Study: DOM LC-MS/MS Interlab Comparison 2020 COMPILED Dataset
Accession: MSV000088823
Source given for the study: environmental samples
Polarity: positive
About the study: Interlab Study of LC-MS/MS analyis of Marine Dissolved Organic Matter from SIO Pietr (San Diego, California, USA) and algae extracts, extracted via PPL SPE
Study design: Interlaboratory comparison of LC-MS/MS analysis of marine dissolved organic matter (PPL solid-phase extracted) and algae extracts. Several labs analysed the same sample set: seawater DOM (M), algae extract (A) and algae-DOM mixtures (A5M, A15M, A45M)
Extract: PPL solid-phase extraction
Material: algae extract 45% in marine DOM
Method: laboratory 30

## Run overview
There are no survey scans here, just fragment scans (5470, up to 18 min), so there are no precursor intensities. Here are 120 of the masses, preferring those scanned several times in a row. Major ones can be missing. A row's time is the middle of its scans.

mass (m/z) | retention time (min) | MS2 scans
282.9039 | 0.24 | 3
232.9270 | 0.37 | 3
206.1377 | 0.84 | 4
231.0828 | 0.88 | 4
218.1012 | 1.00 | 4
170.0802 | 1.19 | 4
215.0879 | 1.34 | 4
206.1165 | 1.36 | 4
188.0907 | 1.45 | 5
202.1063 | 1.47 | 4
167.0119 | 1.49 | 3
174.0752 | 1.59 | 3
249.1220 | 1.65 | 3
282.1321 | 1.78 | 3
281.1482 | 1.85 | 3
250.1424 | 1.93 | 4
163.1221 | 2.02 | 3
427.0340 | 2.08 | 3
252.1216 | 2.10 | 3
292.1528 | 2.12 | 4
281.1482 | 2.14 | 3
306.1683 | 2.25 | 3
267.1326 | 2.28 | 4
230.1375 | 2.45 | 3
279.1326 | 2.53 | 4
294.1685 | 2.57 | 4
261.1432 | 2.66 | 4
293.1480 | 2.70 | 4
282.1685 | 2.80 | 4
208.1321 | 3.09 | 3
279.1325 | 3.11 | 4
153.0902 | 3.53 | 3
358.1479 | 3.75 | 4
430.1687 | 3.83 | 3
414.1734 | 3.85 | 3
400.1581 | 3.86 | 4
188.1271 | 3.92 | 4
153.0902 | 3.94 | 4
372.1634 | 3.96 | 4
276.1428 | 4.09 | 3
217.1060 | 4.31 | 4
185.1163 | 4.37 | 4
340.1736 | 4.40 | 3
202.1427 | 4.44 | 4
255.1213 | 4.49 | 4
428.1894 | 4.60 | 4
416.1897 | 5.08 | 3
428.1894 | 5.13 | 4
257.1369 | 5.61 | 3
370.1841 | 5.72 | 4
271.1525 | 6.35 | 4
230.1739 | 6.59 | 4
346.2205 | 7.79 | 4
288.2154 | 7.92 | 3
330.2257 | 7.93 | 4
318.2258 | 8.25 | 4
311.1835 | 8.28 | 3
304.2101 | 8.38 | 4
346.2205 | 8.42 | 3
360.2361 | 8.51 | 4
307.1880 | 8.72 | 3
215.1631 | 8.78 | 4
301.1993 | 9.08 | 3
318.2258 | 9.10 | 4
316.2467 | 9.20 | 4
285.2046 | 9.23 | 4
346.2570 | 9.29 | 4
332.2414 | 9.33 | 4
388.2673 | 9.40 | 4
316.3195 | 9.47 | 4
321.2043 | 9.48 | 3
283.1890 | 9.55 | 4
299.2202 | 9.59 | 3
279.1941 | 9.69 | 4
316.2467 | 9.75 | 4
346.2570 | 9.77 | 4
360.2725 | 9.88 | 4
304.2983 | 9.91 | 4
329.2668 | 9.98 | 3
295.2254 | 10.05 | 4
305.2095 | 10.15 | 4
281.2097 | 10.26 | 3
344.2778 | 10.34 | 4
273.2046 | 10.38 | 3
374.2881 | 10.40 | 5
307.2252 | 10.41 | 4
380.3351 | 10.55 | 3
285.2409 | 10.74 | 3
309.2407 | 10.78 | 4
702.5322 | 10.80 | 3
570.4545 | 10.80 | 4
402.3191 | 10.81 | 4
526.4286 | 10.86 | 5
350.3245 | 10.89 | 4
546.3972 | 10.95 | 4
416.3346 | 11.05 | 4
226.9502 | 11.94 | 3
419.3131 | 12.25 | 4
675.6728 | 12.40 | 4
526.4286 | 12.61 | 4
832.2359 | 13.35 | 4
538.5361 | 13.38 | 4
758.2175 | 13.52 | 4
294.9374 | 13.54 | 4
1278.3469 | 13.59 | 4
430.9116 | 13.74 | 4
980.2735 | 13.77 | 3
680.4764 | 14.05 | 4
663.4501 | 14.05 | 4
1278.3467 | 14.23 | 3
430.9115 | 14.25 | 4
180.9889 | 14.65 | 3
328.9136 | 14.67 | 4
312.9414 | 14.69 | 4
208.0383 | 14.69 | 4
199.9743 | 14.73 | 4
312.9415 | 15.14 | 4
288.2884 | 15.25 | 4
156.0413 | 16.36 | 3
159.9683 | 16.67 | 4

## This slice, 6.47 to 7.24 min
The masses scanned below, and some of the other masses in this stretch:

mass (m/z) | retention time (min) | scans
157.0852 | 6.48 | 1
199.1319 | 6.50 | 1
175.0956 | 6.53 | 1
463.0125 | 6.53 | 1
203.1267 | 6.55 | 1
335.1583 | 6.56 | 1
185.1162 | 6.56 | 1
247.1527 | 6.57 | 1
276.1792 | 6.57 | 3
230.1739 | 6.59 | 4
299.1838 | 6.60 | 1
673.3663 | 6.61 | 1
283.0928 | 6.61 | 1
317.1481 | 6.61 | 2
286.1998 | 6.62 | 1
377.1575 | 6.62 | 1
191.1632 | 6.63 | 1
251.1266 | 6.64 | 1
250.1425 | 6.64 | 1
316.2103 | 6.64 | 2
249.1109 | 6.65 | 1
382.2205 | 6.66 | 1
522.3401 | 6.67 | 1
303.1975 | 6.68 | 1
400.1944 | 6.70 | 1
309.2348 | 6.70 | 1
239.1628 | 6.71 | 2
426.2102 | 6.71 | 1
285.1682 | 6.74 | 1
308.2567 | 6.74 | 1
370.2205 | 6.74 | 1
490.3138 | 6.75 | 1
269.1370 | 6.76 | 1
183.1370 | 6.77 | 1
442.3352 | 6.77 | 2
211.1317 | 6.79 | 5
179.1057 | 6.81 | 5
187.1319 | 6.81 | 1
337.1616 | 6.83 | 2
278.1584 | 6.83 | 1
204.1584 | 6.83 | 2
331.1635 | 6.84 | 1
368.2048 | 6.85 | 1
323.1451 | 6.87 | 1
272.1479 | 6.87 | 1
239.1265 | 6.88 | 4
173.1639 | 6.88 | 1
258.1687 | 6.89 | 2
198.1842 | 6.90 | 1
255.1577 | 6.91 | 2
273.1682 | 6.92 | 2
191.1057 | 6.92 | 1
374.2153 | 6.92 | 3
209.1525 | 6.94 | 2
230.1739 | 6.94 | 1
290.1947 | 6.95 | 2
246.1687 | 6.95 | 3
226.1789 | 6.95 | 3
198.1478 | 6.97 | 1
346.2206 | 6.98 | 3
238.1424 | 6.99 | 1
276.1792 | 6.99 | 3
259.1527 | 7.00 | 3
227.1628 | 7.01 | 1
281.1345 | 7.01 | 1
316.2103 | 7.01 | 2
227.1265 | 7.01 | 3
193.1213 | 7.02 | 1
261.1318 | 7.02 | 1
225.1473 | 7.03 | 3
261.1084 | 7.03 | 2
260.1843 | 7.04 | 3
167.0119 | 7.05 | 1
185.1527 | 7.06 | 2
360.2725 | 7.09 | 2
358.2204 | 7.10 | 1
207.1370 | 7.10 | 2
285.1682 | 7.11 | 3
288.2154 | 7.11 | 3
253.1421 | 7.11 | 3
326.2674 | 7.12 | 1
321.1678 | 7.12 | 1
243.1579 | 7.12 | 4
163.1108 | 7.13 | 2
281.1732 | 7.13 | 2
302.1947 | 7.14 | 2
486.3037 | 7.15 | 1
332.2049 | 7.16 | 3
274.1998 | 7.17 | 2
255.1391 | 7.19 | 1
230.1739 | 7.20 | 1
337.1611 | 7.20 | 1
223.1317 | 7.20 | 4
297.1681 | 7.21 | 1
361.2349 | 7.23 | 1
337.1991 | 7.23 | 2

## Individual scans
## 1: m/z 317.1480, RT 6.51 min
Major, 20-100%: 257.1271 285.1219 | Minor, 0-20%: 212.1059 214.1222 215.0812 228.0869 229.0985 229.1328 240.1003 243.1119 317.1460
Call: C17H21N2O4+; most likely C17H20N2O4 as [M+H]+. No structure assigned. Estimated probability 0.84.
Peaks: m/z 229.1328 C14H17N2O+ (loss of C3H4O3) | m/z 243.1119 C14H15N2O2+ (loss of C3H6O2) | m/z 257.1271 C15H17N2O2+ (loss of C2H4O2) | m/z 285.1219 C16H17N2O3+ (loss of CH4O) | m/z 317.1460 precursor

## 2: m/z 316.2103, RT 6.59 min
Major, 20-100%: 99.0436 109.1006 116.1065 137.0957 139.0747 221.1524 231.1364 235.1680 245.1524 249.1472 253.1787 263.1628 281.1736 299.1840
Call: Ion formula C16H30NO5+; adduct and structure open. This scan alone may not settle the call. Estimated probability 0.96.
Peaks: m/z 99.0436 C5H7O2+ | m/z 109.1006 C8H13+ | m/z 137.0957 C9H13O+ (loss of C7H17NO4) | m/z 139.0747 C8H11O2+ (loss of C8H19NO3) | m/z 221.1524 C14H21O2+ | m/z 231.1364 C15H19O2+ | m/z 235.1680 C15H23O2+ | m/z 245.1524 C16H21O2+ | m/z 249.1472 C15H21O3+ | m/z 253.1787 C15H25O3+ (loss of CH5NO2) | m/z 263.1628 C16H23O3+ (loss of 2 H2O + NH3) | m/z 281.1736 C16H25O4+ (loss of H2O + NH3) | m/z 299.1840 C16H27O5+ (loss of NH3)

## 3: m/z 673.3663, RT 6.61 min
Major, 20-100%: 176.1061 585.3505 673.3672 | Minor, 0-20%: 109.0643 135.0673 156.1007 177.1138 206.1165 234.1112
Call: Tentative formulas, best first: C36H53N2O10+, score 0.27. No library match.

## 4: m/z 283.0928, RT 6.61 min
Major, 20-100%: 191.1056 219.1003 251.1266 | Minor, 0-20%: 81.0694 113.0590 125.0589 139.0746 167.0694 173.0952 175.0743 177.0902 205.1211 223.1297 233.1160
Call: Ion formula C12H20KO5+; adduct and structure open. Another ion of the same compound would help confirm this.

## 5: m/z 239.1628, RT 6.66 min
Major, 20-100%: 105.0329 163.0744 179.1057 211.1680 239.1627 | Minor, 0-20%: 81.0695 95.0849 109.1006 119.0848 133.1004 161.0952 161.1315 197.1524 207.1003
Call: Ion formula C14H23O3+; adduct and structure open. Estimated probability 1.00.
Peaks: m/z 81.0695 C6H9+ (loss of C8H14O3) | m/z 95.0849 C7H11+ (loss of C7H12O3) | m/z 105.0329 C7H5O+ | m/z 109.1006 C8H13+ (loss of C6H10O3) | m/z 119.0848 C9H11+ (loss of C5H12O3) | m/z 133.1004 C10H13+ (loss of C4H10O3) | m/z 161.0952 C11H13O+ | m/z 161.1315 C12H17+ (loss of C2H6O3) | m/z 179.1057 C11H15O2+ (loss of C3H8O) | m/z 197.1524 C12H21O2+ (loss of C2H2O) | m/z 211.1680 C13H23O2+ (loss of CO) | m/z 239.1627 precursor

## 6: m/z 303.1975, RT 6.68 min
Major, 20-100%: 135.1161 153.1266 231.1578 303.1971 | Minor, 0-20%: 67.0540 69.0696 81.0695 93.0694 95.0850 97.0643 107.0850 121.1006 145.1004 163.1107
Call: C15H28NO5+; most likely C15H24O5 as [M+NH4]+. No structure assigned. What was isolated is the M+1 isotope of that ion. Estimated probability 0.76.

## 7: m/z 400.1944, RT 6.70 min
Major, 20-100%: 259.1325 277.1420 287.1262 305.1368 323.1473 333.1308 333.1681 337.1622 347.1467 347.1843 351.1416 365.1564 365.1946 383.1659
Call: Ion formula C19H30NO8+; adduct and structure open. This scan alone may not settle the call. Estimated probability 0.97.
Peaks: m/z 277.1420 C16H21O4+ (loss of C3H9NO4) | m/z 287.1262 C17H19O4+ | m/z 305.1368 C17H21O5+ | m/z 323.1473 C17H23O6+ (loss of C2H7NO2) | m/z 333.1308 C18H21O6+ | m/z 337.1622 C18H25O6+ (loss of CH5NO2) | m/z 347.1467 C19H23O6+ (loss of 2 H2O + NH3) | m/z 351.1416 C18H23O7+ | m/z 365.1564 C19H25O7+ (loss of H2O + NH3)

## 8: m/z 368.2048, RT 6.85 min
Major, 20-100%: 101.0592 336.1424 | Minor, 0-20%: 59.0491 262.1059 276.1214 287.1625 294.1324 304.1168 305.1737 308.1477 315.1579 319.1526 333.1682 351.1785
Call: C19H30NO6+; most likely C19H26O6 as [M+NH4]+. No structure assigned. Estimated probability 0.87.
Peaks: m/z 59.0491 C3H7O+ | m/z 101.0592 C5H9O2+ | m/z 287.1625 C18H23O3+ | m/z 294.1324 C15H20NO5+ (loss of C4H10O) | m/z 305.1737 C18H25O4+ (loss of CH5NO2) | m/z 308.1477 C16H22NO5+ (loss of C3H8O) | m/z 319.1526 C18H23O5+ | m/z 333.1682 C19H25O5+ (loss of H2O + NH3) | m/z 351.1785 C19H27O6+ (loss of NH3)

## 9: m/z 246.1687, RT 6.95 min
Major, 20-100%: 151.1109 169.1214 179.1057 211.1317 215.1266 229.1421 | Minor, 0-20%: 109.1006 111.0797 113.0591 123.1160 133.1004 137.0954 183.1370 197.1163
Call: Ion formula C12H24NO4+; adduct and structure open. Estimated probability 1.00.
Peaks: m/z 109.1006 C8H13+ (loss of C4H11NO4) | m/z 111.0797 C7H11O+ (loss of C5H13NO3) | m/z 113.0591 C6H9O2+ (loss of C6H15NO2) | m/z 123.1160 C9H15+ (loss of C3H9NO4) | m/z 133.1004 C10H13+ | m/z 137.0954 C9H13O+ | m/z 151.1109 C10H15O+ | m/z 169.1214 C10H17O2+ (loss of C2H7NO2) | m/z 179.1057 C11H15O2+ | m/z 183.1370 C11H19O2+ (loss of CH5NO2) | m/z 197.1163 C11H17O3+ | m/z 211.1317 C12H19O3+ (loss of H2O + NH3) | m/z 215.1266 C11H19O4+ (loss of CH5N) | m/z 229.1421 C12H21O4+ (loss of NH3)

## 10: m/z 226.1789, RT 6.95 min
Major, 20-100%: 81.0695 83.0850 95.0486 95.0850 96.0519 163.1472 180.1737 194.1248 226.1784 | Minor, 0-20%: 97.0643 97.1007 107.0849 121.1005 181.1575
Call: Ion formula C13H24NO2+; adduct and structure open. Estimated probability 1.00.
Peaks: m/z 81.0695 C6H9+ (loss of C7H15NO2) | m/z 83.0850 C6H11+ (loss of C7H13NO2) | m/z 95.0486 C6H7O+ (loss of C7H17NO) | m/z 95.0850 C7H11+ (loss of C6H13NO2) | m/z 97.0643 C6H9O+ (loss of C7H15NO) | m/z 97.1007 C7H13+ (loss of C6H11NO2) | m/z 107.0849 C8H11+ (loss of C5H13NO2) | m/z 121.1005 C9H13+ (loss of C4H11NO2) | m/z 163.1472 C12H19+ (loss of CH5NO2) | m/z 180.1737 C12H22N+ (loss of CH2O2) | m/z 181.1575 C12H21O+ (loss of CH3NO) | m/z 226.1784 precursor

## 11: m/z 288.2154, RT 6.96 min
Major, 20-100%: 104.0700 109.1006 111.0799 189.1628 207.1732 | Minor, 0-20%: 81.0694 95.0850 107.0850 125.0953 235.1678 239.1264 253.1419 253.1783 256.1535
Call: Ion formula C15H30NO4+; adduct and structure open. Estimated probability 1.00.
Peaks: m/z 81.0694 C6H9+ | m/z 95.0850 C7H11+ (loss of C8H19NO4) | m/z 107.0850 C8H11+ | m/z 109.1006 C8H13+ (loss of C7H17NO4) | m/z 111.0799 C7H11O+ (loss of C8H19NO3) | m/z 125.0953 C8H13O+ (loss of C7H17NO3) | m/z 189.1628 C14H21+ | m/z 207.1732 C14H23O+ | m/z 235.1678 C15H23O2+ (loss of 2 H2O + NH3) | m/z 253.1783 C15H25O3+ (loss of H2O + NH3)

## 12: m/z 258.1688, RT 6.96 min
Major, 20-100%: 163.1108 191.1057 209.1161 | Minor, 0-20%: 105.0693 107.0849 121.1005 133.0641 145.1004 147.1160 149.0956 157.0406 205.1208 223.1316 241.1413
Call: Ion formula C13H24NO4+; adduct and structure open. Estimated probability 1.00.
Peaks: m/z 121.1005 C9H13+ (loss of C4H11NO4) | m/z 133.0641 C9H9O+ | m/z 145.1004 C11H13+ | m/z 147.1160 C11H15+ | m/z 149.0956 C10H13O+ | m/z 163.1108 C11H15O+ | m/z 191.1057 C12H15O2+ | m/z 209.1161 C12H17O3+ | m/z 241.1413 C13H21O4+ (loss of NH3)

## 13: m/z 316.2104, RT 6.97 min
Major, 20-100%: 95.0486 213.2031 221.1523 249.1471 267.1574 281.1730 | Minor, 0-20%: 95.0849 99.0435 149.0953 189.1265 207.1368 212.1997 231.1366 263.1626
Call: C16H30NO5+; most likely C16H26O5 as [M+NH4]+. No structure assigned. Estimated probability 0.99.
Peaks: m/z 95.0486 C6H7O+ | m/z 95.0849 C7H11+ | m/z 99.0435 C5H7O2+ | m/z 149.0953 C10H13O+ | m/z 189.1265 C13H17O+ | m/z 207.1368 C13H19O2+ | m/z 212.1997 C13H26NO+ (loss of C3H4O4) | m/z 221.1523 C14H21O2+ | m/z 231.1366 C15H19O2+ | m/z 249.1471 C15H21O3+ | m/z 263.1626 C16H23O3+ (loss of 2 H2O + NH3) | m/z 267.1574 C15H23O4+ | m/z 281.1730 C16H25O4+ (loss of H2O + NH3)

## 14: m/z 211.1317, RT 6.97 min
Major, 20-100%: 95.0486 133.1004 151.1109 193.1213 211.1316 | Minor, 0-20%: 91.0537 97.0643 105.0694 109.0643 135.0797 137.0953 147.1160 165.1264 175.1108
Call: Ion formula C12H19O3+; adduct and structure open. Estimated probability 1.00.
Peaks: m/z 91.0537 C7H7+ (loss of C5H12O3) | m/z 95.0486 C6H7O+ (loss of C6H12O2) | m/z 97.0643 C6H9O+ (loss of C6H10O2) | m/z 105.0694 C8H9+ (loss of C4H10O3) | m/z 109.0643 C7H9O+ (loss of C5H10O2) | m/z 133.1004 C10H13+ (loss of C2H6O3) | m/z 135.0797 C9H11O+ (loss of C3H8O2) | m/z 137.0953 C9H13O+ (loss of C3H6O2) | m/z 147.1160 C11H15+ (loss of CH2O2 + H2O) | m/z 151.1109 C10H15O+ (loss of C2H4O2) | m/z 165.1264 C11H17O+ (loss of CH2O2) | m/z 175.1108 C12H15O+ (loss of 2 H2O) | m/z 193.1213 C12H17O2+ (loss of H2O) | m/z 211.1316 precursor

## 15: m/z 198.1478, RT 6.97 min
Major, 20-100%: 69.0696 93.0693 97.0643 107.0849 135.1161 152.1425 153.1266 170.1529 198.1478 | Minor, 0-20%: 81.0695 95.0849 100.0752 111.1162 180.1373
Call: Ion formula C11H20NO2+; adduct and structure open. Estimated probability 1.00.
Peaks: m/z 69.0696 C5H9+ (loss of C6H11NO2) | m/z 81.0695 C6H9+ (loss of C5H11NO2) | m/z 93.0693 C7H9+ (loss of C4H11NO2) | m/z 95.0849 C7H11+ (loss of C4H9NO2) | m/z 97.0643 C6H9O+ (loss of C5H11NO) | m/z 100.0752 C5H10NO+ (loss of C6H10O) | m/z 107.0849 C8H11+ (loss of C3H9NO2) | m/z 111.1162 C8H15+ (loss of C3H5NO2) | m/z 135.1161 C10H15+ (loss of CH5NO2) | m/z 152.1425 C10H18N+ (loss of CH2O2) | m/z 153.1266 C10H17O+ (loss of CH3NO) | m/z 170.1529 C10H20NO+ (loss of CO) | m/z 180.1373 C11H18NO+ (loss of H2O) | m/z 198.1478 precursor

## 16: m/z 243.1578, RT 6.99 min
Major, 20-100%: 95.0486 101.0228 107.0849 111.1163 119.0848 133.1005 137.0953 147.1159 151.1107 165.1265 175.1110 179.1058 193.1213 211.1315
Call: Ion formula C13H23O4+; adduct and structure open. Estimated probability 1.00.
Peaks: m/z 95.0486 C6H7O+ (loss of C7H16O3) | m/z 101.0228 C4H5O3+ (loss of C9H18O) | m/z 107.0849 C8H11+ (loss of C5H12O4) | m/z 111.1163 C8H15+ (loss of C5H8O4) | m/z 119.0848 C9H11+ | m/z 133.1005 C10H13+ | m/z 137.0953 C9H13O+ (loss of C4H10O3) | m/z 147.1159 C11H15+ | m/z 151.1107 C10H15O+ (loss of C3H8O3) | m/z 165.1265 C11H17O+ (loss of C2H6O3) | m/z 175.1110 C12H15O+ | m/z 179.1058 C11H15O2+ | m/z 193.1213 C12H17O2+ | m/z 211.1315 C12H19O3+ (loss of CH4O)

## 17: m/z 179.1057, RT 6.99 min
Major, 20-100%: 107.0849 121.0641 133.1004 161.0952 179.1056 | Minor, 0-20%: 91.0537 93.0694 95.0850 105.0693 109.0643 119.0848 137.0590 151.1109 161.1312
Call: Ion formula C11H15O2+; adduct and structure open. Estimated probability 1.00.
Peaks: m/z 91.0537 C7H7+ (loss of C4H8O2) | m/z 93.0694 C7H9+ (loss of C4H6O2) | m/z 95.0850 C7H11+ (loss of C4H4O2) | m/z 105.0693 C8H9+ (loss of C3H6O2) | m/z 107.0849 C8H11+ (loss of C3H4O2) | m/z 109.0643 C7H9O+ (loss of C4H6O) | m/z 119.0848 C9H11+ (loss of C2H4O2) | m/z 121.0641 C8H9O+ (loss of C3H6O) | m/z 133.1004 C10H13+ (loss of CH2O2) | m/z 137.0590 C8H9O2+ (loss of C3H6) | m/z 151.1109 C10H15O+ (loss of CO) | m/z 161.0952 C11H13O+ (loss of H2O) | m/z 179.1056 precursor

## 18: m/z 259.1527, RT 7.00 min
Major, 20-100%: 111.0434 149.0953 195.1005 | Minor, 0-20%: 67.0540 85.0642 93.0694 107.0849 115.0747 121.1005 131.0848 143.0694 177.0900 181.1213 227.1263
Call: C13H23O5+; most likely C13H22O5 as [M+H]+. No structure assigned. Estimated probability 0.99.
Candidates for C13H22O5 [M+H]+, with the chance of each: dimethyl 6-oxoundecanedioate, COC(=O)CCCCC(=O)CCCCC(=O)OC: 13% | none of these: 87%
Peaks: m/z 85.0642 C5H9O+ (loss of C8H14O4) | m/z 107.0849 C8H11+ (loss of C5H12O5) | m/z 111.0434 C6H7O2+ (loss of C7H16O3) | m/z 115.0747 C6H11O2+ (loss of C7H12O3) | m/z 121.1005 C9H13+ (loss of C4H10O5) | m/z 131.0848 C10H11+ | m/z 143.0694 C7H11O3+ (loss of C6H12O2) | m/z 149.0953 C10H13O+ | m/z 177.0900 C11H13O2+ | m/z 181.1213 C11H17O2+ (loss of C2H6O3) | m/z 195.1005 C11H15O3+ | m/z 227.1263 C12H19O4+ (loss of CH4O)

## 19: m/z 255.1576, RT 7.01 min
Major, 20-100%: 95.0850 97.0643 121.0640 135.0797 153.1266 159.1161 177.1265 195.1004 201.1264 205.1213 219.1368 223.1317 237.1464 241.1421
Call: Ion formula C14H23O4+; adduct and structure open. Estimated probability 1.00.
Peaks: m/z 95.0850 C7H11+ (loss of C7H12O4) | m/z 97.0643 C6H9O+ (loss of C8H14O3) | m/z 121.0640 C8H9O+ (loss of C6H14O3) | m/z 135.0797 C9H11O+ (loss of C5H12O3) | m/z 153.1266 C10H17O+ (loss of C4H6O3) | m/z 159.1161 C12H15+ | m/z 177.1265 C12H17O+ (loss of C2H6O3) | m/z 195.1004 C11H15O3+ (loss of C3H8O) | m/z 201.1264 C14H17O+ (loss of 3 H2O) | m/z 205.1213 C13H17O2+ | m/z 219.1368 C14H19O2+ (loss of 2 H2O) | m/z 223.1317 C13H19O3+ (loss of CH4O) | m/z 237.1464 C14H21O3+ (loss of H2O) | m/z 241.1421 C13H21O4+ (loss of CH2)

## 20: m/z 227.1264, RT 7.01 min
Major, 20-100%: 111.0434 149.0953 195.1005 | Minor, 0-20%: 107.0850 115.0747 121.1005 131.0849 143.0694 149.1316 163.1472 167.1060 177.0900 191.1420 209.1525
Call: Ion formula C12H19O4+; adduct and structure open. May be an in-source fragment. Estimated probability 1.00.
Peaks: m/z 107.0850 C8H11+ (loss of C4H8O4) | m/z 111.0434 C6H7O2+ (loss of C6H12O2) | m/z 115.0747 C6H11O2+ (loss of C6H8O2) | m/z 121.1005 C9H13+ (loss of C3H6O4) | m/z 131.0849 C10H11+ | m/z 143.0694 C7H11O3+ (loss of C5H8O) | m/z 149.0953 C10H13O+ (loss of C2H6O3) | m/z 149.1316 C11H17+ (loss of CH2O4) | m/z 167.1060 C10H15O2+ (loss of C2H4O2) | m/z 177.0900 C11H13O2+ | m/z 195.1005 C11H15O3+ (loss of CH4O)

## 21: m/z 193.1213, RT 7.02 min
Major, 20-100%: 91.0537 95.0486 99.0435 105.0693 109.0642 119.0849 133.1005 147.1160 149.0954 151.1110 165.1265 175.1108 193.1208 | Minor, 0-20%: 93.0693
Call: Ion formula C12H17O2+; adduct and structure open. Estimated probability 0.99.
Peaks: m/z 91.0537 C7H7+ (loss of C5H10O2) | m/z 93.0693 C7H9+ (loss of C5H8O2) | m/z 95.0486 C6H7O+ (loss of C6H10O) | m/z 99.0435 C5H7O2+ (loss of C7H10) | m/z 105.0693 C8H9+ (loss of C4H8O2) | m/z 109.0642 C7H9O+ (loss of C5H8O) | m/z 119.0849 C9H11+ (loss of C3H6O2) | m/z 133.1005 C10H13+ (loss of C2H4O2) | m/z 147.1160 C11H15+ (loss of CH2O2) | m/z 149.0954 C10H13O+ (loss of C2H4O) | m/z 151.1110 C10H15O+ (loss of C2H2O) | m/z 165.1265 C11H17O+ (loss of CO) | m/z 175.1108 C12H15O+ (loss of H2O) | m/z 193.1208 precursor

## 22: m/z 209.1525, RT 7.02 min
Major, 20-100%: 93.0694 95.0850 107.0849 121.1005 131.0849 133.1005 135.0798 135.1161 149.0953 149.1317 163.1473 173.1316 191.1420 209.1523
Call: Ion formula C13H21O2+; adduct and structure open. Estimated probability 1.00.
Peaks: m/z 93.0694 C7H9+ (loss of C6H12O2) | m/z 95.0850 C7H11+ (loss of C6H10O2) | m/z 107.0849 C8H11+ (loss of C5H10O2) | m/z 121.1005 C9H13+ (loss of C4H8O2) | m/z 131.0849 C10H11+ | m/z 133.1005 C10H13+ (loss of C3H8O2) | m/z 135.0798 C9H11O+ (loss of C4H10O) | m/z 135.1161 C10H15+ (loss of C3H6O2) | m/z 149.0953 C10H13O+ (loss of C3H8O) | m/z 149.1317 C11H17+ (loss of C2H4O2) | m/z 163.1473 C12H19+ (loss of CH2O2) | m/z 173.1316 C13H17+ (loss of 2 H2O) | m/z 191.1420 C13H19O+ (loss of H2O) | m/z 209.1523 precursor

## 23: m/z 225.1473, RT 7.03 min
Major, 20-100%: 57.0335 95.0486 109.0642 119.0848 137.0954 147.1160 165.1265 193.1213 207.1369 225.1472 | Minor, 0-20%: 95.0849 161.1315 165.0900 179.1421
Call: Ion formula C13H21O3+; adduct and structure open. Estimated probability 1.00.
Peaks: m/z 57.0335 C3H5O+ (loss of C10H16O2) | m/z 95.0486 C6H7O+ (loss of C7H14O2) | m/z 95.0849 C7H11+ (loss of C6H10O3) | m/z 109.0642 C7H9O+ (loss of C6H12O2) | m/z 119.0848 C9H11+ (loss of C4H10O3) | m/z 137.0954 C9H13O+ (loss of C4H8O2) | m/z 147.1160 C11H15+ (loss of C2H6O3) | m/z 161.1315 C12H17+ (loss of CH2O2 + H2O) | m/z 165.0900 C10H13O2+ (loss of C3H8O) | m/z 165.1265 C11H17O+ (loss of C2H4O2) | m/z 179.1421 C12H19O+ (loss of CH2O2) | m/z 193.1213 C12H17O2+ (loss of CH4O) | m/z 207.1369 C13H19O2+ (loss of H2O) | m/z 225.1472 precursor

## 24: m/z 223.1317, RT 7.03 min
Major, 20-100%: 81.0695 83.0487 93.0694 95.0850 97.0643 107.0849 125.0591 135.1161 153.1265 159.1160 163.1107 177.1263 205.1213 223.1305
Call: Level 3: related to the [M+H-H2O]+ ion of 2-(6-hydroxy-6-methyloctyl)-2H-furan-5-one, CCC(C)(O)CCCCCC1C=CC(=O)O1, with +O -H2 (+13.9793 Da). That gives C13H19O3+. The scaffold is a hypothesis.
Peaks: m/z 81.0695 C6H9+ (loss of C7H10O3) | m/z 83.0487 C5H7O+ (loss of C8H12O2) | m/z 93.0694 C7H9+ (loss of C6H10O3) | m/z 95.0850 C7H11+ (loss of C6H8O3) | m/z 97.0643 C6H9O+ (loss of C7H10O2) | m/z 107.0849 C8H11+ (loss of C5H8O3) | m/z 125.0591 C7H9O2+ (loss of C6H10O) | m/z 135.1161 C10H15+ (loss of C3H4O3) | m/z 163.1107 C11H15O+ (loss of C2H4O2) | m/z 177.1263 C12H17O+ (loss of CH2O2) | m/z 205.1213 C13H17O2+ (loss of H2O) | m/z 223.1305 precursor

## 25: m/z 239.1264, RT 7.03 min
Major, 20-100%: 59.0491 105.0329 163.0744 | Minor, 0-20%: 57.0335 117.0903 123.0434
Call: C13H19O4+; most likely C13H18O4 as [M+H]+. No structure assigned. Estimated probability 0.98.
Candidates for C13H18O4 [M+H]+, with the chance of each: 2-[2-(2-methoxyethoxy)ethoxy]-1-phenylethanone, COCCOCCOCC(=O)c1ccccc1: 14% | 1-(2-hydroxypropoxy)propan-2-yl benzoate, CC(O)COCC(C)OC(=O)c1ccccc1: 9% | none of these: 77%
Peaks: m/z 57.0335 C3H5O+ (loss of C10H14O3) | m/z 59.0491 C3H7O+ (loss of C10H12O3) | m/z 105.0329 C7H5O+ (loss of C6H14O3) | m/z 117.0903 C6H13O2+ (loss of C7H6O2) | m/z 163.0744 C10H11O2+ (loss of C3H8O2)

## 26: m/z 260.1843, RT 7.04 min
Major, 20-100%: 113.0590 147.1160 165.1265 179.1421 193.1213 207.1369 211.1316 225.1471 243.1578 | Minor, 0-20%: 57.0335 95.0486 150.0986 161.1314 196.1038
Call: Ion formula C13H26NO4+; adduct and structure open. Estimated probability 1.00.
Peaks: m/z 57.0335 C3H5O+ | m/z 95.0486 C6H7O+ | m/z 113.0590 C6H9O2+ (loss of C7H17NO2) | m/z 147.1160 C11H15+ | m/z 161.1314 C12H17+ | m/z 165.1265 C11H17O+ | m/z 179.1421 C12H19O+ | m/z 193.1213 C12H17O2+ | m/z 207.1369 C13H19O2+ (loss of 2 H2O + NH3) | m/z 211.1316 C12H19O3+ | m/z 225.1471 C13H21O3+ (loss of H2O + NH3) | m/z 243.1578 C13H23O4+ (loss of NH3)

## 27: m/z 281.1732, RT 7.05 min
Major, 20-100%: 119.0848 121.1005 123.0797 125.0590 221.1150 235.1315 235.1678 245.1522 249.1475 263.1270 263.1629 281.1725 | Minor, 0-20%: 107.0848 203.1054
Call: Ion formula C16H25O4+; adduct and structure open. Estimated probability 0.99.
Peaks: m/z 107.0848 C8H11+ (loss of C8H14O4) | m/z 119.0848 C9H11+ (loss of C7H14O4) | m/z 121.1005 C9H13+ (loss of C7H12O4) | m/z 123.0797 C8H11O+ (loss of C8H14O3) | m/z 125.0590 C7H9O2+ (loss of C9H16O2) | m/z 203.1054 C13H15O2+ | m/z 235.1315 C14H19O3+ (loss of C2H6O) | m/z 235.1678 C15H23O2+ (loss of CH2O2) | m/z 245.1522 C16H21O2+ (loss of 2 H2O) | m/z 249.1475 C15H21O3+ (loss of CH4O) | m/z 263.1629 C16H23O3+ (loss of H2O) | m/z 281.1725 precursor

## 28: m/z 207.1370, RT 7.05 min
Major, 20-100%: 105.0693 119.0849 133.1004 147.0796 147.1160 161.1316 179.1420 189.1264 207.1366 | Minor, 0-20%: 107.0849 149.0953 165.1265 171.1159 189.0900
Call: Ion formula C13H19O2+; adduct and structure open. Estimated probability 1.00.
Peaks: m/z 105.0693 C8H9+ (loss of C5H10O2) | m/z 107.0849 C8H11+ (loss of C5H8O2) | m/z 119.0849 C9H11+ (loss of C4H8O2) | m/z 133.1004 C10H13+ (loss of C3H6O2) | m/z 147.0796 C10H11O+ (loss of C3H8O) | m/z 147.1160 C11H15+ (loss of C2H4O2) | m/z 149.0953 C10H13O+ (loss of C3H6O) | m/z 161.1316 C12H17+ (loss of CH2O2) | m/z 165.1265 C11H17O+ (loss of C2H2O) | m/z 171.1159 C13H15+ (loss of 2 H2O) | m/z 179.1420 C12H19O+ (loss of CO) | m/z 189.1264 C13H17O+ (loss of H2O) | m/z 207.1366 precursor

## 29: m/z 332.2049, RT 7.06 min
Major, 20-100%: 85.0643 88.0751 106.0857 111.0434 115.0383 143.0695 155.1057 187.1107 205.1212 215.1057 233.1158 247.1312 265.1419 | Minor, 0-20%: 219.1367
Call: Ion formula C16H30NO6+; adduct and structure open. Estimated probability 1.00.
Peaks: m/z 85.0643 C5H9O+ | m/z 111.0434 C6H7O2+ | m/z 115.0383 C5H7O3+ | m/z 143.0695 C7H11O3+ (loss of C9H19NO3) | m/z 155.1057 C9H15O2+ (loss of C7H15NO4) | m/z 187.1107 C13H15O+ | m/z 205.1212 C13H17O2+ | m/z 215.1057 C14H15O2+ | m/z 219.1367 C14H19O2+ | m/z 233.1158 C14H17O3+ | m/z 247.1312 C15H19O3+ | m/z 265.1419 C15H21O4+

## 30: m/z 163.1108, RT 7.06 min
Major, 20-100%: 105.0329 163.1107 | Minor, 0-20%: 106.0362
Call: Ion formula C11H15O+; adduct and structure open. Estimated probability 1.00.
Peaks: m/z 105.0329 C7H5O+ (loss of C4H10) | m/z 163.1107 precursor

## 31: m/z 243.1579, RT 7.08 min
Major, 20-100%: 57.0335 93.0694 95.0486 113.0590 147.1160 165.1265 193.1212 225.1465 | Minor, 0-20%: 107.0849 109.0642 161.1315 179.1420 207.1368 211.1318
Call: Ion formula C13H23O4+; adduct and structure open. Estimated probability 1.00.
Peaks: m/z 57.0335 C3H5O+ (loss of C10H18O3) | m/z 93.0694 C7H9+ (loss of C6H14O4) | m/z 95.0486 C6H7O+ (loss of C7H16O3) | m/z 107.0849 C8H11+ (loss of C5H12O4) | m/z 109.0642 C7H9O+ (loss of C6H14O3) | m/z 113.0590 C6H9O2+ (loss of C7H14O2) | m/z 147.1160 C11H15+ | m/z 161.1315 C12H17+ | m/z 165.1265 C11H17O+ (loss of C2H6O3) | m/z 179.1420 C12H19O+ (loss of CH2O2 + H2O) | m/z 193.1212 C12H17O2+ | m/z 207.1368 C13H19O2+ (loss of 2 H2O) | m/z 211.1318 C12H19O3+ (loss of CH4O) | m/z 225.1465 C13H21O3+ (loss of H2O)

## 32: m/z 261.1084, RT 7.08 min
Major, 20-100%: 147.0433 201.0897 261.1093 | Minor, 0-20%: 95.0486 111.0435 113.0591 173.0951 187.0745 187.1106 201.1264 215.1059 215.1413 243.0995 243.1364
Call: Ion formula C13H18NaO4+; adduct and structure open. Another ion of the same compound would help confirm this. Estimated probability 0.97.
Peaks: m/z 95.0486 C6H7O+ (loss of C7H11NaO3) | m/z 111.0435 C6H7O2+ (loss of C7H11NaO2) | m/z 113.0591 C6H9O2+ (loss of C7H9NaO2) | m/z 147.0433 C9H7O2+ | m/z 173.0951 C12H13O+ | m/z 187.0745 C12H11O2+ | m/z 187.1106 C13H15O+ | m/z 201.0897 C13H13O2+ | m/z 261.1093 precursor

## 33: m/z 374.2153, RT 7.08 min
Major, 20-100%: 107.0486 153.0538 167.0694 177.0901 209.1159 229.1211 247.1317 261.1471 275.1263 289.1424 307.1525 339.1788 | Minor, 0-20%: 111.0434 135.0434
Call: C18H32NO7+; most likely C18H28O7 as [M+NH4]+. No structure assigned. Estimated probability 0.98.
Peaks: m/z 107.0486 C7H7O+ | m/z 111.0434 C6H7O2+ | m/z 135.0434 C8H7O2+ | m/z 153.0538 C8H9O3+ | m/z 167.0694 C9H11O3+ | m/z 177.0901 C11H13O2+ | m/z 209.1159 C12H17O3+ (loss of C6H15NO4) | m/z 229.1211 C15H17O2+ | m/z 247.1317 C15H19O3+ | m/z 261.1471 C16H21O3+ | m/z 275.1263 C16H19O4+ | m/z 289.1424 C17H21O4+ | m/z 307.1525 C17H23O5+ | m/z 339.1788 C18H27O6+ (loss of H2O + NH3)

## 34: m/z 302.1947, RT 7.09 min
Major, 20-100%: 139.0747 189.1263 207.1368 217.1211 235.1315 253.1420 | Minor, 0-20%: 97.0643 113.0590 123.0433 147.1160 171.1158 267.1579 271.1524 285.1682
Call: Ion formula C15H28NO5+; adduct and structure open. Estimated probability 1.00.
Peaks: m/z 97.0643 C6H9O+ | m/z 113.0590 C6H9O2+ (loss of C9H19NO3) | m/z 123.0433 C7H7O2+ | m/z 139.0747 C8H11O2+ (loss of C7H17NO3) | m/z 147.1160 C11H15+ | m/z 171.1158 C13H15+ | m/z 189.1263 C13H17O+ | m/z 207.1368 C13H19O2+ | m/z 217.1211 C14H17O2+ | m/z 235.1315 C14H19O3+ | m/z 253.1420 C14H21O4+ | m/z 267.1579 C15H23O4+ (loss of H2O + NH3) | m/z 271.1524 C14H23O5+ (loss of CH5N) | m/z 285.1682 C15H25O5+ (loss of NH3)

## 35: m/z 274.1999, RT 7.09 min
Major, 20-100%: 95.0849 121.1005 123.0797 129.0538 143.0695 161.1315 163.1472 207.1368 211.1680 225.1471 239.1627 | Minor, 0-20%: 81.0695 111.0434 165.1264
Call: Ion formula C14H28NO4+; adduct and structure open. Estimated probability 1.00.
Peaks: m/z 81.0695 C6H9+ (loss of C8H19NO4) | m/z 95.0849 C7H11+ (loss of C7H17NO4) | m/z 111.0434 C6H7O2+ | m/z 121.1005 C9H13+ | m/z 123.0797 C8H11O+ | m/z 129.0538 C6H9O3+ (loss of C8H19NO) | m/z 143.0695 C7H11O3+ (loss of C7H17NO) | m/z 161.1315 C12H17+ | m/z 163.1472 C12H19+ | m/z 165.1264 C11H17O+ | m/z 207.1368 C13H19O2+ | m/z 211.1680 C13H23O2+ (loss of CH5NO2) | m/z 225.1471 C13H21O3+ | m/z 239.1627 C14H23O3+ (loss of H2O + NH3)

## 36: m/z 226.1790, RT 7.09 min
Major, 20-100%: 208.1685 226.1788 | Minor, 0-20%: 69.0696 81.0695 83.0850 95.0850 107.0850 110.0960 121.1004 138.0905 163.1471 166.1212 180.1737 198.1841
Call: Ion formula C13H24NO2+; adduct and structure open. Estimated probability 0.99.
Peaks: m/z 69.0696 C5H9+ (loss of C8H15NO2) | m/z 81.0695 C6H9+ (loss of C7H15NO2) | m/z 83.0850 C6H11+ (loss of C7H13NO2) | m/z 95.0850 C7H11+ (loss of C6H13NO2) | m/z 107.0850 C8H11+ (loss of C5H13NO2) | m/z 110.0960 C7H12N+ (loss of C6H12O2) | m/z 121.1004 C9H13+ (loss of C4H11NO2) | m/z 138.0905 C8H12NO+ (loss of C5H12O) | m/z 163.1471 C12H19+ (loss of CH5NO2) | m/z 166.1212 C10H16NO+ (loss of C3H8O) | m/z 180.1737 C12H22N+ (loss of CH2O2) | m/z 198.1841 C12H24NO+ (loss of CO) | m/z 208.1685 C13H22NO+ (loss of H2O) | m/z 226.1788 precursor

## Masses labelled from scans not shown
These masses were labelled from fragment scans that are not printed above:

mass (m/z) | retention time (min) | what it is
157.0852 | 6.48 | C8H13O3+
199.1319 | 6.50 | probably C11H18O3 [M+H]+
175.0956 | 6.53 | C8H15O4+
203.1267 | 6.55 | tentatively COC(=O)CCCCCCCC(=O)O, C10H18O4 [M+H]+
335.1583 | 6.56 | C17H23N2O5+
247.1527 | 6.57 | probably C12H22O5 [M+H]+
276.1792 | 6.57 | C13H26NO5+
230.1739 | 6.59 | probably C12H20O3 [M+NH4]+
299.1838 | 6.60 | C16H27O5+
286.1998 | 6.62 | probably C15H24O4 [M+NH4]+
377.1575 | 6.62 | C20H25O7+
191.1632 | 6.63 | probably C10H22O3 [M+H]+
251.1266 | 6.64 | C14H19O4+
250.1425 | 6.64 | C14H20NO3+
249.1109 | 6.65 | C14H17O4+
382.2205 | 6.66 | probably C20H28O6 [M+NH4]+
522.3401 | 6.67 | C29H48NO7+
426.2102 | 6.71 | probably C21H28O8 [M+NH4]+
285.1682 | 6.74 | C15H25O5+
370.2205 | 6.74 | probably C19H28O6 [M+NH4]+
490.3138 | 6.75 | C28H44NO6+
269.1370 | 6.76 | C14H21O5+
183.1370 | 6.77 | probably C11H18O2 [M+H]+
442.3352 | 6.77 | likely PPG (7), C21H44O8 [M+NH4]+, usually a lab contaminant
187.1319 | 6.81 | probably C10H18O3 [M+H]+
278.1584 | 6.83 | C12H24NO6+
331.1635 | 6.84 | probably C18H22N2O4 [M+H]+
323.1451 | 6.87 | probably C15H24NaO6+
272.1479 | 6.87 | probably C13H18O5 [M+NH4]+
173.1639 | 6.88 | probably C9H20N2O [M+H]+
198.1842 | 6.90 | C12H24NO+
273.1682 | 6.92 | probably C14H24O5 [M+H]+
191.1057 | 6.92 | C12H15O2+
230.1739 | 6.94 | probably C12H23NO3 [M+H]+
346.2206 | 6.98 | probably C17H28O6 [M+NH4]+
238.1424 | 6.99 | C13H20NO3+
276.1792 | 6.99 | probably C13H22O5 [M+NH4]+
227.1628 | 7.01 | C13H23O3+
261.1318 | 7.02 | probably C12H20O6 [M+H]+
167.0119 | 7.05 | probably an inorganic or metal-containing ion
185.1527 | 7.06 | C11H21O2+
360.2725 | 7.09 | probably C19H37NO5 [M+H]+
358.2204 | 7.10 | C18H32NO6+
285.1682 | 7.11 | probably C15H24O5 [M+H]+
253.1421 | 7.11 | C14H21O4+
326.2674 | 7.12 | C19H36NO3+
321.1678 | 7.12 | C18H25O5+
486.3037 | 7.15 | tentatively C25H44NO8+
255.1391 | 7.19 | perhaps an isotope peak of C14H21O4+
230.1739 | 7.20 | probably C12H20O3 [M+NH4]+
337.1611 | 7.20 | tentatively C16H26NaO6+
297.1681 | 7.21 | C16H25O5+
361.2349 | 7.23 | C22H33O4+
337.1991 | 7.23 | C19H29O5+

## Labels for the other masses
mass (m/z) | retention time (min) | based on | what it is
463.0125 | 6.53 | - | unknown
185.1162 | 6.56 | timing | probably [M+H-H2O]+ of the molecule that gives 203.1267 (tentatively COC(=O)CCCCCCCC(=O)O)
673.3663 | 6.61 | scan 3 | unknown
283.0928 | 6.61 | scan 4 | probably C12H20KO5+
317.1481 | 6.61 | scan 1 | probably C17H20N2O4 [M+H]+
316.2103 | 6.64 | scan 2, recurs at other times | probably C16H30NO5+ (perhaps background, or a peak's tail)
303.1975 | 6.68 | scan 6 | perhaps an isotope peak of C15H28NO5+
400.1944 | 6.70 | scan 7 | probably C19H30NO8+
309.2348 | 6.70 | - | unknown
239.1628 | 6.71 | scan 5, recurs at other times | C14H23O3+ (perhaps background, or a peak's tail)
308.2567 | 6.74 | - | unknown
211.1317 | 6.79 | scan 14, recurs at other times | C12H19O3+ (perhaps background, or a peak's tail)
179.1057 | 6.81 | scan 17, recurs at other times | C11H15O2+ (perhaps background, or a peak's tail)
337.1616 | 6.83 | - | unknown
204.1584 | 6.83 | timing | probably [M+NH4]+ of the molecule that gives 187.1319 (C10H18O3)
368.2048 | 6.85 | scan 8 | probably C19H26O6 [M+NH4]+
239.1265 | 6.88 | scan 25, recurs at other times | probably C13H18O4 [M+H]+ (perhaps background, or a peak's tail)
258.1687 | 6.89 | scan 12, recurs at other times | C13H24NO4+ (perhaps background, or a peak's tail)
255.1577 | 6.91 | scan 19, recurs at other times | C14H23O4+ (perhaps background, or a peak's tail)
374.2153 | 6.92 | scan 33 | probably C18H28O7 [M+NH4]+
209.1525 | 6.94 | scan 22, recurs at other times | C13H21O2+ (perhaps background, or a peak's tail)
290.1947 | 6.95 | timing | probably [M+NH4]+ of the molecule that gives 273.1682 (C14H24O5)
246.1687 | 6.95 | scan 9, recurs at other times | C12H24NO4+ (perhaps background, or a peak's tail)
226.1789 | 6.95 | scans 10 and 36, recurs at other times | C13H24NO2+ (perhaps background, or a peak's tail)
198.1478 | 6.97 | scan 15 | C11H20NO2+
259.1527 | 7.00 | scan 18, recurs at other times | probably C13H22O5 [M+H]+ (perhaps background, or a peak's tail)
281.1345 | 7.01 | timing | probably [M+Na]+ of the molecule that gives 276.1792 (C13H22O5)
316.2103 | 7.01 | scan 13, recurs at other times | probably C16H26O5 [M+NH4]+ (perhaps background, or a peak's tail)
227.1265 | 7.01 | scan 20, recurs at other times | C12H19O4+ (perhaps background, or a peak's tail)
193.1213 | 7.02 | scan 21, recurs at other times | C12H17O2+ (perhaps background, or a peak's tail)
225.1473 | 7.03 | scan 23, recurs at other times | C13H21O3+ (perhaps background, or a peak's tail)
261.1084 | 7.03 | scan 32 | probably C13H18NaO4+
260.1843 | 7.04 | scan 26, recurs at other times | C13H26NO4+ (perhaps background, or a peak's tail)
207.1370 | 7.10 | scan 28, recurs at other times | C13H19O2+ (perhaps background, or a peak's tail)
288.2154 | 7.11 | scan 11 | C15H30NO4+
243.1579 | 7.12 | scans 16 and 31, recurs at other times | C13H23O4+ (perhaps background, or a peak's tail)
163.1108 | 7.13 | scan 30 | C11H15O+
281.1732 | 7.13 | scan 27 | C16H25O4+
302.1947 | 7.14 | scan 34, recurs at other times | C15H28NO5+ (perhaps background, or a peak's tail)
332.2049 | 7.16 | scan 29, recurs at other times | C16H30NO6+ (perhaps background, or a peak's tail)
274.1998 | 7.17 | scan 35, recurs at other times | C14H28NO4+ (perhaps background, or a peak's tail)
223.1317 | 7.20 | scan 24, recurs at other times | C13H19O3+ (perhaps background, or a peak's tail)

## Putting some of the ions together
- At 6.55 min, 2 masses probably come from one molecule, tentatively COC(=O)CCCCCCCC(=O)O (C10H18O4): 203.1267 [M+H]+ and 185.1162 [M+H-H2O]+.
- At 6.81 min, 2 masses probably come from one molecule, C10H18O3: 187.1319 [M+H]+ and 204.1584 [M+NH4]+.
- At 6.92 min, 2 masses probably come from one molecule, C14H24O5: 273.1682 [M+H]+ and 290.1947 [M+NH4]+.
- At 6.99 min, 2 masses probably come from one molecule, C13H22O5: 276.1792 [M+NH4]+ and 281.1345 [M+Na]+.